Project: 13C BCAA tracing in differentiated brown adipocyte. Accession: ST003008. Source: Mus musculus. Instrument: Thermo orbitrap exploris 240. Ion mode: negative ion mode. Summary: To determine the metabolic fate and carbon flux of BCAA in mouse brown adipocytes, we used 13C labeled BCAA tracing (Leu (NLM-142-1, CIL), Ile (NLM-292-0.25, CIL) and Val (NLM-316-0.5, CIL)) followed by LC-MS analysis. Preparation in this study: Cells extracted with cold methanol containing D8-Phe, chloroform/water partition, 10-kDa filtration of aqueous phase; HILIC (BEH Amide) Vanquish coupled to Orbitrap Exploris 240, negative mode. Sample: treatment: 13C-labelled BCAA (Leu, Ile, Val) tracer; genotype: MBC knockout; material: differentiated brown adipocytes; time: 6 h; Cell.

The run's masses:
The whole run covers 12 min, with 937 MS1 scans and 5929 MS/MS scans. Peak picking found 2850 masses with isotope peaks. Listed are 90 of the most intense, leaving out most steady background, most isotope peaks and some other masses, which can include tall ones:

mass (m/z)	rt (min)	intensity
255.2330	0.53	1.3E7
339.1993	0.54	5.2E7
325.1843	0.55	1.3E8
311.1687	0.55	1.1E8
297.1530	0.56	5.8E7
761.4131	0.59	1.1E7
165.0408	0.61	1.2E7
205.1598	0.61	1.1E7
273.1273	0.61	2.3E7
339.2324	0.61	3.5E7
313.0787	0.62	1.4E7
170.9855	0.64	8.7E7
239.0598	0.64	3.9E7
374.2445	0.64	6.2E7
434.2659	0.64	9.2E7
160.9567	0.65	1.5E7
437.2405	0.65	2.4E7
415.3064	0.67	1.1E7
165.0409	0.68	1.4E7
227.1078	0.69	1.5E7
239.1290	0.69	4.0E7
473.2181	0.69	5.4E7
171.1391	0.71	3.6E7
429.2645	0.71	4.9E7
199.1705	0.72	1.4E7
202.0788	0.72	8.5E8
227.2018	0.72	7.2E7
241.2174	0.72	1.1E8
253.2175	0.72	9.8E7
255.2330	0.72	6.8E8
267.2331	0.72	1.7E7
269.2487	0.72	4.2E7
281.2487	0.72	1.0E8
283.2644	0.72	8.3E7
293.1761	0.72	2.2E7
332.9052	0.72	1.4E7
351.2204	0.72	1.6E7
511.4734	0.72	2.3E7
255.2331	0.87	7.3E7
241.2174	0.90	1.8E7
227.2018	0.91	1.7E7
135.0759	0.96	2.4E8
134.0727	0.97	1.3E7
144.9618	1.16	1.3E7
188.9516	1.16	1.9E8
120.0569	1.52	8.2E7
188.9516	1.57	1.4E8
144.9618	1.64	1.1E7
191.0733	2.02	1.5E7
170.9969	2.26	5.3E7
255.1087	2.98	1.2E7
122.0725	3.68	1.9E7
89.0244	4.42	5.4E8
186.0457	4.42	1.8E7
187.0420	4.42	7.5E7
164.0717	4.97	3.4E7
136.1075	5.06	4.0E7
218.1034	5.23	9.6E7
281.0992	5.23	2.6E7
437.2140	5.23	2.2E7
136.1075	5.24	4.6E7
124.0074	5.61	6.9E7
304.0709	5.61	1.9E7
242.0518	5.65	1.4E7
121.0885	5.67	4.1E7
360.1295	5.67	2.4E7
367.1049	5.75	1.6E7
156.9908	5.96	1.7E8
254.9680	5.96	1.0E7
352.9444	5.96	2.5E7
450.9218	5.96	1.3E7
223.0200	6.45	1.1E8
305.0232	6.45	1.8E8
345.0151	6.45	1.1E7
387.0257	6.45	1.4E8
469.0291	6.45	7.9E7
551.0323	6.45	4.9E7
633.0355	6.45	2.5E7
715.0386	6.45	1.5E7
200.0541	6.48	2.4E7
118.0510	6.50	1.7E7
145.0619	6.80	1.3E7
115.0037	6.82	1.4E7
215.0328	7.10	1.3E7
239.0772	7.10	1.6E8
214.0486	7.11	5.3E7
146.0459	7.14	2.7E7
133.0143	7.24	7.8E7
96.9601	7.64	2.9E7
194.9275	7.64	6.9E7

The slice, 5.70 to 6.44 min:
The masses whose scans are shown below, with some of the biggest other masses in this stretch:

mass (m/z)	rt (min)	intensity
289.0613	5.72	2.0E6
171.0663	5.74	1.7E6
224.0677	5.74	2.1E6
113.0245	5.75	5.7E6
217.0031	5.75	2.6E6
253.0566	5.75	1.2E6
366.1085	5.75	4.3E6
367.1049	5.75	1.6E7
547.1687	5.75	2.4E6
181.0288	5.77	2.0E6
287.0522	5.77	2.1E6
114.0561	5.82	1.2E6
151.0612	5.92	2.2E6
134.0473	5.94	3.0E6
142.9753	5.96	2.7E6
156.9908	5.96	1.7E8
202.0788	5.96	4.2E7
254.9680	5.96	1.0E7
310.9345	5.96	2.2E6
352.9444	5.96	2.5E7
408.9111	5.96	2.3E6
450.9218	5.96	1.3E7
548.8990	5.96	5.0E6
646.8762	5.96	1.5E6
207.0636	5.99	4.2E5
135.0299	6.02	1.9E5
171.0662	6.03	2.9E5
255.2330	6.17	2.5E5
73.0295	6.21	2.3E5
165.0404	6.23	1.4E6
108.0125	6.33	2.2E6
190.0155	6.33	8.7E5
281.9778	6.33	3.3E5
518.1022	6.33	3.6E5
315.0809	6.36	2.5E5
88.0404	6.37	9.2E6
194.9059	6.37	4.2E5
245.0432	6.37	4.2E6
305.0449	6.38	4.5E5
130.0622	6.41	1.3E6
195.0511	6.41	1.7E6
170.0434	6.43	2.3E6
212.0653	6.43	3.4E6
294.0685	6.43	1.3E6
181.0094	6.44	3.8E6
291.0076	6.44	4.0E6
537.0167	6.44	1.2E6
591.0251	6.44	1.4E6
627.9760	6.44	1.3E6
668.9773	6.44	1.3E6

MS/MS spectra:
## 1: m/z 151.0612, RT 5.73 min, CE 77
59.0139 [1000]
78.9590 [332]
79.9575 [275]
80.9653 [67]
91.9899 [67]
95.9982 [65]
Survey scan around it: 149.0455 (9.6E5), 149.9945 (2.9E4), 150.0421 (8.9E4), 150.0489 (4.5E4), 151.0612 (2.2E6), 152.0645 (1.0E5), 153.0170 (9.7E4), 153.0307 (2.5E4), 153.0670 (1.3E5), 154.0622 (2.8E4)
Composition C5H11O5-; not identified further.
Assigned peaks:
59.0139: C2H3O2- (C3H8O3 lost)

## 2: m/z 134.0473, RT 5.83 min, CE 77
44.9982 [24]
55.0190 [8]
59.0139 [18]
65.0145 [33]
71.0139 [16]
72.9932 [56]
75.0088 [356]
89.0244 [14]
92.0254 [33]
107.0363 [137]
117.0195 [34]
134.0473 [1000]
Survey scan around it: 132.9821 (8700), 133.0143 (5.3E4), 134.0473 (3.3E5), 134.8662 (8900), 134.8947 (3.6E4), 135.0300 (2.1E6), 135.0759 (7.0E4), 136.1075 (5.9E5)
Composition C5H4N5-; not identified further.

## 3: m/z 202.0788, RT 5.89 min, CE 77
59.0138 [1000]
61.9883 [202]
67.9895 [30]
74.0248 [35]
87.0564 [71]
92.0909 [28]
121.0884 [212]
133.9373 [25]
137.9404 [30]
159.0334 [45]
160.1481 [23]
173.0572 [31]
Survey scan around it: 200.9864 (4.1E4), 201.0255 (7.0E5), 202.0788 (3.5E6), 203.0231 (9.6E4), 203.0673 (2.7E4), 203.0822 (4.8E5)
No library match. No formula scored well. Fragments with one fitting formula: 87.0564 C3H7N2O-.

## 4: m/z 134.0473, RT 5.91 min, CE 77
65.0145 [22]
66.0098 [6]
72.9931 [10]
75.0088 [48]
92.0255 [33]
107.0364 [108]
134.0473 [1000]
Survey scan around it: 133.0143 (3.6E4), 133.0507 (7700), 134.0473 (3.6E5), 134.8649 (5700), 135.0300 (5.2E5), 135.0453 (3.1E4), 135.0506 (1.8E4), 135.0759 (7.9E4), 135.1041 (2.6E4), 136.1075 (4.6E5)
Composition C5H4N5-; not identified further.
Assigned peaks:
65.0145: C3HN2- (C2H3N3 lost)
92.0255: C4H2N3- (CH2N2 lost)
107.0364: C4H3N4- (HCN lost)
134.0473: precursor

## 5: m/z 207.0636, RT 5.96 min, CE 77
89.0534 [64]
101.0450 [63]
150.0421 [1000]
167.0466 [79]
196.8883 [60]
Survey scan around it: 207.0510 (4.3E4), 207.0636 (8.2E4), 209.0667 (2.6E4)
Ion C7H7N6O2-, likely [M-H]- of C7H8N6O2; structure open.
Assigned peaks:
150.0421: C5H4N5O- (C2H3NO lost)

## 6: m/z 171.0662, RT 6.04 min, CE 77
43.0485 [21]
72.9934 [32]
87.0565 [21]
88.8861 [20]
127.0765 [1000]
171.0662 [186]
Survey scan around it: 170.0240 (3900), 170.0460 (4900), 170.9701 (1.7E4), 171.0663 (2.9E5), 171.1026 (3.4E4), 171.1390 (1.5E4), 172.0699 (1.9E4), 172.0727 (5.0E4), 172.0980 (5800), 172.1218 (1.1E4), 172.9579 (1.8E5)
Ion C8H11O4-, likely [M-H]- of C8H12O4; structure open.
Assigned peaks:
127.0765: C7H11O2- (CO2 lost)
171.0662: precursor
Candidates for C8H12O4 [M-H]-, with the chance of each:
1,4-Cyclohexanedicarboxylic acid, O=C(O)C1CCC(C(=O)O)CC1: 0.30
other: 0.70

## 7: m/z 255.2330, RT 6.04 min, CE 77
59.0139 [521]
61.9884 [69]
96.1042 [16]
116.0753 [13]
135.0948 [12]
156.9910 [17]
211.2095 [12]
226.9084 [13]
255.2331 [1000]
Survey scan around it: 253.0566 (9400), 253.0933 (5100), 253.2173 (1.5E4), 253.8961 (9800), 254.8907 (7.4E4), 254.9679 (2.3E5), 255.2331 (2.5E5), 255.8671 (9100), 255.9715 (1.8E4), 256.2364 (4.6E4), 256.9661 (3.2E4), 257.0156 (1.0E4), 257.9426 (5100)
Composition C16H31O2-; not identified further.
Assigned peaks:
59.0139: C2H3O2- (C14H28 lost)
255.2331: precursor

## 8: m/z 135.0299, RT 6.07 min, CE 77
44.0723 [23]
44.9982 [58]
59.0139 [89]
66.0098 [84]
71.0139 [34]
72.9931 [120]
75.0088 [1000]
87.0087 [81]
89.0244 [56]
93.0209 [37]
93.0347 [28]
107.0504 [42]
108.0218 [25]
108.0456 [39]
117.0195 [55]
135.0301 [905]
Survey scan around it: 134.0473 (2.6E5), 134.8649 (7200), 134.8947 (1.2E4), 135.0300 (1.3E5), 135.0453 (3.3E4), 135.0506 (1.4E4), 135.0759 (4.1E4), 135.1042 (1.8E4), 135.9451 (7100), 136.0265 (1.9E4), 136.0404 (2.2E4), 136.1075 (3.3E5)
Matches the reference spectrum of Threonic acid. Formula C4H8O5, ion [M-H]-, structure O=C(O)C(O)C(O)CO. Class: Organic oxygen compounds > Organooxygen compounds.
Assigned peaks:
59.0139: C2H3O2- acetate or sugar cross-ring ion
71.0139: C3H3O2- (CH2O2 + H2O lost)
72.9931: C2HO3- (C2H6O2 lost)
75.0088: C2H3O3- (C2H4O2 lost)
87.0087: C3H3O3- (CH4O2 lost)
89.0244: C3H5O3- (CH2O2 lost)
117.0195: C4H5O4- (H2O lost)
135.0301: precursor

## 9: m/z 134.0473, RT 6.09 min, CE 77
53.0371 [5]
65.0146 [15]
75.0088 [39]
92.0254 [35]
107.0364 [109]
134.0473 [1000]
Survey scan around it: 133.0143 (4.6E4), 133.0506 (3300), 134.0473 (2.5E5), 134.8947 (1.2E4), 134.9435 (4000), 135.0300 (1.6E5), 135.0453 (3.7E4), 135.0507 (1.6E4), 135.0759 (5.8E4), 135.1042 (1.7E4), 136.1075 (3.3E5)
Composition C5H4N5-; not identified further.
Assigned peaks:
65.0146: C3HN2- (C2H3N3 lost)
92.0254: C4H2N3- (CH2N2 lost)
107.0364: C4H3N4- (HCN lost)
134.0473: precursor

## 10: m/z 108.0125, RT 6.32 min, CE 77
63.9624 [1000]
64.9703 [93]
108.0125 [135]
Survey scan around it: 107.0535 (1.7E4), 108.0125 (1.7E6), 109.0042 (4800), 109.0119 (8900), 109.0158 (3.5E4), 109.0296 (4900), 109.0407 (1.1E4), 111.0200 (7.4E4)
[M-H]- of C2H7NO2S, probably Hypotaurine, NCCS(=O)O.
Assigned peaks:
64.9703: HO2S- (C2H5N lost)
108.0125: precursor
Candidates for C2H7NO2S [M-H]-, with the chance of each:
Hypotaurine, NCCS(=O)O: 0.72
[methyl(sulfino)amino]methane, CN(C)S(=O)O: 0.13
CCN[SH](=O)=O: 0.03
other: 0.12

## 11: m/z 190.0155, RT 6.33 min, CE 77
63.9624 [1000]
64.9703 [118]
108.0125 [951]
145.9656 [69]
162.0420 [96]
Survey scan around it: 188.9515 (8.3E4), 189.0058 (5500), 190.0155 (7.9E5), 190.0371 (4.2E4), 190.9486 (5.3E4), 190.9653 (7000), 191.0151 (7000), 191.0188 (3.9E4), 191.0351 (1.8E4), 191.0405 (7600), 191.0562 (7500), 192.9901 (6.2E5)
Elutes with scan 10, and the two masses fit one molecule, C2H7NO2S, as [M-H]- there and [M-H+CH3COONa]- here. Going by this scan only: Best ion formula, uncertain: C4H7F3NO2S-.
Assigned peaks:
64.9703: HO2S- (C4H6F3N lost)
108.0125: C2H6NO2S- (C2HF3 lost)
Candidates for C4H8F3NO2S [M-H]-, with the chance of each:
2,2,2-trifluoro-N,N-dimethylethanesulfonamide, CN(C)S(=O)(=O)CC(F)(F)F: 0.11
CN(C)S(=O)(=O)C(F)C(F)F (in silico): 0.07
other: 0.82

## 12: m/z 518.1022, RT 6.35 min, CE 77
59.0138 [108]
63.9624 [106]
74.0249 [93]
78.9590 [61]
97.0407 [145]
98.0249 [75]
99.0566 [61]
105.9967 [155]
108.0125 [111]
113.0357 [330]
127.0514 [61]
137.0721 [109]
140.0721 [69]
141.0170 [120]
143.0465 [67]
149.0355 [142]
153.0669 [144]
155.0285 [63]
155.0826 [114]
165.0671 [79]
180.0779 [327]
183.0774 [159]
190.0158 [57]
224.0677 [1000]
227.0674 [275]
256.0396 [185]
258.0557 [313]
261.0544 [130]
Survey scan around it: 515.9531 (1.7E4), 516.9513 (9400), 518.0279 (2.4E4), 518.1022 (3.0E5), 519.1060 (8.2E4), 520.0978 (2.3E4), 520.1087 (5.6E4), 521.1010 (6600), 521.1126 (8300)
Ion C18H24N5O9S2-, likely [M-H]- of C18H25N5O9S2; structure open.
Assigned peaks:
59.0138: C2H3O2-
74.0249: C2H4NO2-
97.0407: C4H5N2O-
98.0249: C4H4NO2-
99.0566: C4H7N2O-
105.9967: C2H4NO2S-
108.0125: C2H6NO2S-
113.0357: C4H5N2O2-
127.0514: C5H7N2O2-
137.0721: C7H9N2O-
140.0721: C7H10NO2-
141.0170: C2H9N2OS2-
143.0465: C5H7N2O3-
149.0355: C7H5N2O2-
153.0669: C7H9N2O2-
155.0285: C6H7N2OS-
155.0826: C7H11N2O2-
165.0671: C8H9N2O2-
180.0779: C8H10N3O2-
183.0774: C8H11N2O3-
224.0677: C9H10N3O4-
Candidates for C18H25N5O9S2 [M-H]-, with the chance of each:
N#CCCC(=O)NC(CSSCC(NC(=O)CCC=O)C(=O)NCC(=O)O)C(=O)NCC(=O)O (in silico): 0.13
other: 0.87

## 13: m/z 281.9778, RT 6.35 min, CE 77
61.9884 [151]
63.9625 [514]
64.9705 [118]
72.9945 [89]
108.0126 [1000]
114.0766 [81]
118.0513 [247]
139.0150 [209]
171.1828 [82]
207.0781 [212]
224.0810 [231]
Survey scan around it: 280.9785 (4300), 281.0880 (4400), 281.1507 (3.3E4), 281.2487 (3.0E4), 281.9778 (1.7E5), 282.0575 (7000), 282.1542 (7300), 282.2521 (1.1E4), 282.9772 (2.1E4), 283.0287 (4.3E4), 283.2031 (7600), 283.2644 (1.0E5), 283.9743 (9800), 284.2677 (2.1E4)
Probably not a sample metabolite as such: calcium adduct ion, CaC5H8NO10-.

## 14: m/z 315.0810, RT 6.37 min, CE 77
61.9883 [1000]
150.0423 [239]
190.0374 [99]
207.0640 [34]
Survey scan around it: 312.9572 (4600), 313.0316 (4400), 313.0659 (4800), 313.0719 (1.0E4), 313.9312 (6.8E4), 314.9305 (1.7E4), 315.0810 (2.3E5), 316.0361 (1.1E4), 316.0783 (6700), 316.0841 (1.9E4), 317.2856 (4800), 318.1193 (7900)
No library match. Candidate ion formulas, none certain: C16H15N2O3S-, score 0.12.

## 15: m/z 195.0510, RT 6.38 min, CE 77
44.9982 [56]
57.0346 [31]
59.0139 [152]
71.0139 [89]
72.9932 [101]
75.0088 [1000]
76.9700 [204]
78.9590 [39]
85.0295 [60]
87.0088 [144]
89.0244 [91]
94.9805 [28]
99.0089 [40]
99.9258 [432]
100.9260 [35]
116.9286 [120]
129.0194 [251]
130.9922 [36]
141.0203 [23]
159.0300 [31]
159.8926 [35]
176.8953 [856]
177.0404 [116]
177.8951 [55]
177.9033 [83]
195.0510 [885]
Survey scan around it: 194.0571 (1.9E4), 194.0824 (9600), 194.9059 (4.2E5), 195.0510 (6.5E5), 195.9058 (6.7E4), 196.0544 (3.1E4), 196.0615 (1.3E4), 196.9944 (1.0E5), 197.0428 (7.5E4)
[M-H]- of C6H12O7; probably Gluconic acid, O=C(O)C(O)C(O)C(O)C(O)CO or a near isomer. Class: Organooxygen compounds.
Assigned peaks:
44.9982: CHO2- (C5H10O5 lost)
59.0139: C2H3O2- (C4H8O5 lost)
71.0139: C3H3O2- (C3H8O5 lost)
72.9932: C2HO3- (C4H10O4 lost)
75.0088: C2H3O3- (C4H8O4 lost)
85.0295: C4H5O2- (C2H6O5 lost)
87.0088: C3H3O3- (C3H8O4 lost)
89.0244: C3H5O3- (C3H6O4 lost)
129.0194: C5H5O4-
177.0404: C6H9O6- (H2O lost)
195.0510: precursor

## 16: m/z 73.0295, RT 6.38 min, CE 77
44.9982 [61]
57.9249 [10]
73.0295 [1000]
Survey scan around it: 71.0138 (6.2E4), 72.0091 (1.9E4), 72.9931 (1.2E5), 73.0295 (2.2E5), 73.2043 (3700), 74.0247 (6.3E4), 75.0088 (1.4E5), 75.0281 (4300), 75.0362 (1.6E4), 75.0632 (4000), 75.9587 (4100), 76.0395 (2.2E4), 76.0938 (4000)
Composition C3H5O2-; not identified further. This scan alone may not settle the call.
Assigned peaks:
44.9982: CHO2- (C2H4 lost)
73.0295: precursor
Candidates for C3H6O2 [M-H]-, with the chance of each:
propionate, CCC(=O)O: 0.26
other: 0.74

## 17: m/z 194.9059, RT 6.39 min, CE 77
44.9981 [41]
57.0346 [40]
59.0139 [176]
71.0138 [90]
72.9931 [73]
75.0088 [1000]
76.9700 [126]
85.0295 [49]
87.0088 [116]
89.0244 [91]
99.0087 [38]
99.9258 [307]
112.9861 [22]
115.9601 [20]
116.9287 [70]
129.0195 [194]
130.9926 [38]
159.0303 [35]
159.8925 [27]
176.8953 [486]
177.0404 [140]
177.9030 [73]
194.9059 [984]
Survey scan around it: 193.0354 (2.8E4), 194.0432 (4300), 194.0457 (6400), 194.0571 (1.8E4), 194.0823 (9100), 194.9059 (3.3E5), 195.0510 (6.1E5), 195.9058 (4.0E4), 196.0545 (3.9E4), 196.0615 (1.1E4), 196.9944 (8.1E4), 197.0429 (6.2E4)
Reads as inorganic or metal-containing ion. This scan alone may not settle the call. The spectrum may be mixed.

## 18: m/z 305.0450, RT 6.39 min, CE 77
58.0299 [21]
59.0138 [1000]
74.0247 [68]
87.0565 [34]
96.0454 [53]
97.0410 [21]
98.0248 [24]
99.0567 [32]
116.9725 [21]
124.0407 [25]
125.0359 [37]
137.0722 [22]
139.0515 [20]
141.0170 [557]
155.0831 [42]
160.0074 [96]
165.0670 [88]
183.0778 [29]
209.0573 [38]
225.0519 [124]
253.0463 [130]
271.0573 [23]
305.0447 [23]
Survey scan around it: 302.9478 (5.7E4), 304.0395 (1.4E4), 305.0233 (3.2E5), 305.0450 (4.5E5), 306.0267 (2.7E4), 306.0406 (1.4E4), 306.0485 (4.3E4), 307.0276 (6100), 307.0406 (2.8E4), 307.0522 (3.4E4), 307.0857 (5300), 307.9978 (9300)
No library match. No formula scored well. Fragments with one fitting formula: 96.0454 C5H6NO-, 74.0247 C2H4NO2-, 59.0138 C2H3O2-.

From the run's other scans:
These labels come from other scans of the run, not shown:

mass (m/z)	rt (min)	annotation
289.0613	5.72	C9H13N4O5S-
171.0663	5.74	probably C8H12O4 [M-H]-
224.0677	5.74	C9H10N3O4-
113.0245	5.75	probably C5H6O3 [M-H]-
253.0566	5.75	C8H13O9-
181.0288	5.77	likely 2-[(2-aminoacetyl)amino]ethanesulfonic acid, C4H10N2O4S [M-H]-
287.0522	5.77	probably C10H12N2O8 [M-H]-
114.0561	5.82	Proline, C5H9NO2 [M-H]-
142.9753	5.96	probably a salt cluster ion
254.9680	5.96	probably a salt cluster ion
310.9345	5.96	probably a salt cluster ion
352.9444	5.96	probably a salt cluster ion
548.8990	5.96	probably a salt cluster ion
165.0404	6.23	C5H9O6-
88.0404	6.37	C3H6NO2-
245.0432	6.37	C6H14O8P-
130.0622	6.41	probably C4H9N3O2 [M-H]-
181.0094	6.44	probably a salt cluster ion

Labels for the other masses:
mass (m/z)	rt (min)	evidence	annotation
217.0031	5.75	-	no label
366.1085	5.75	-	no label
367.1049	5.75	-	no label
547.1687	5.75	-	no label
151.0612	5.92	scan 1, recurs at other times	C5H11O5- (perhaps background, or a peak's tail)
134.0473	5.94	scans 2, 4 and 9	probably C5H4N5-
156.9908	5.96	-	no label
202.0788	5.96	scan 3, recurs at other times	no label (perhaps background, or a peak's tail)
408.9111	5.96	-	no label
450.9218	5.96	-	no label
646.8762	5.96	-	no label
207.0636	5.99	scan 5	probably C7H8N6O2 [M-H]-
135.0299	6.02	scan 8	putatively Threonic acid, C4H8O5 [M-H]-
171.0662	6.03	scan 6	probably C8H12O4 [M-H]-
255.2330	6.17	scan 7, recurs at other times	C16H31O2- (perhaps background, or a peak's tail)
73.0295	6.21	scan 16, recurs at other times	probably C3H5O2- (perhaps background, or a peak's tail)
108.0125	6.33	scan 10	likely Hypotaurine, C2H7NO2S [M-H]-
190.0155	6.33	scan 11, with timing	tentatively C4H7F3NO2S-, though it may just be [M-H+CH3COONa]- of the molecule that gives 108.0125 (likely Hypotaurine)
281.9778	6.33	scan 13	probably a calcium adduct ion
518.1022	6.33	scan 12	probably C18H25N5O9S2 [M-H]-
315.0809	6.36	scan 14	no label
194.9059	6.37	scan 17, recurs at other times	probably an inorganic or metal-containing ion (perhaps background, or a peak's tail)
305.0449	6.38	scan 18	no label
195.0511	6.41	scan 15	likely Gluconic acid or an isomer, C6H12O7 [M-H]-
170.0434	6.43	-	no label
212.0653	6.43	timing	probably [M-H+CH3COONa]- of the molecule that gives 130.0622 (C4H9N3O2)
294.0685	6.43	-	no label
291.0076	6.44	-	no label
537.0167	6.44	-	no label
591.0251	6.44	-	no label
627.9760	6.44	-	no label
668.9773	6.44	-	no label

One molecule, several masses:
- At 6.41 min, 2 masses probably come from one molecule, C4H9N3O2: 130.0622 [M-H]- and 212.0653 [M-H+CH3COONa]-.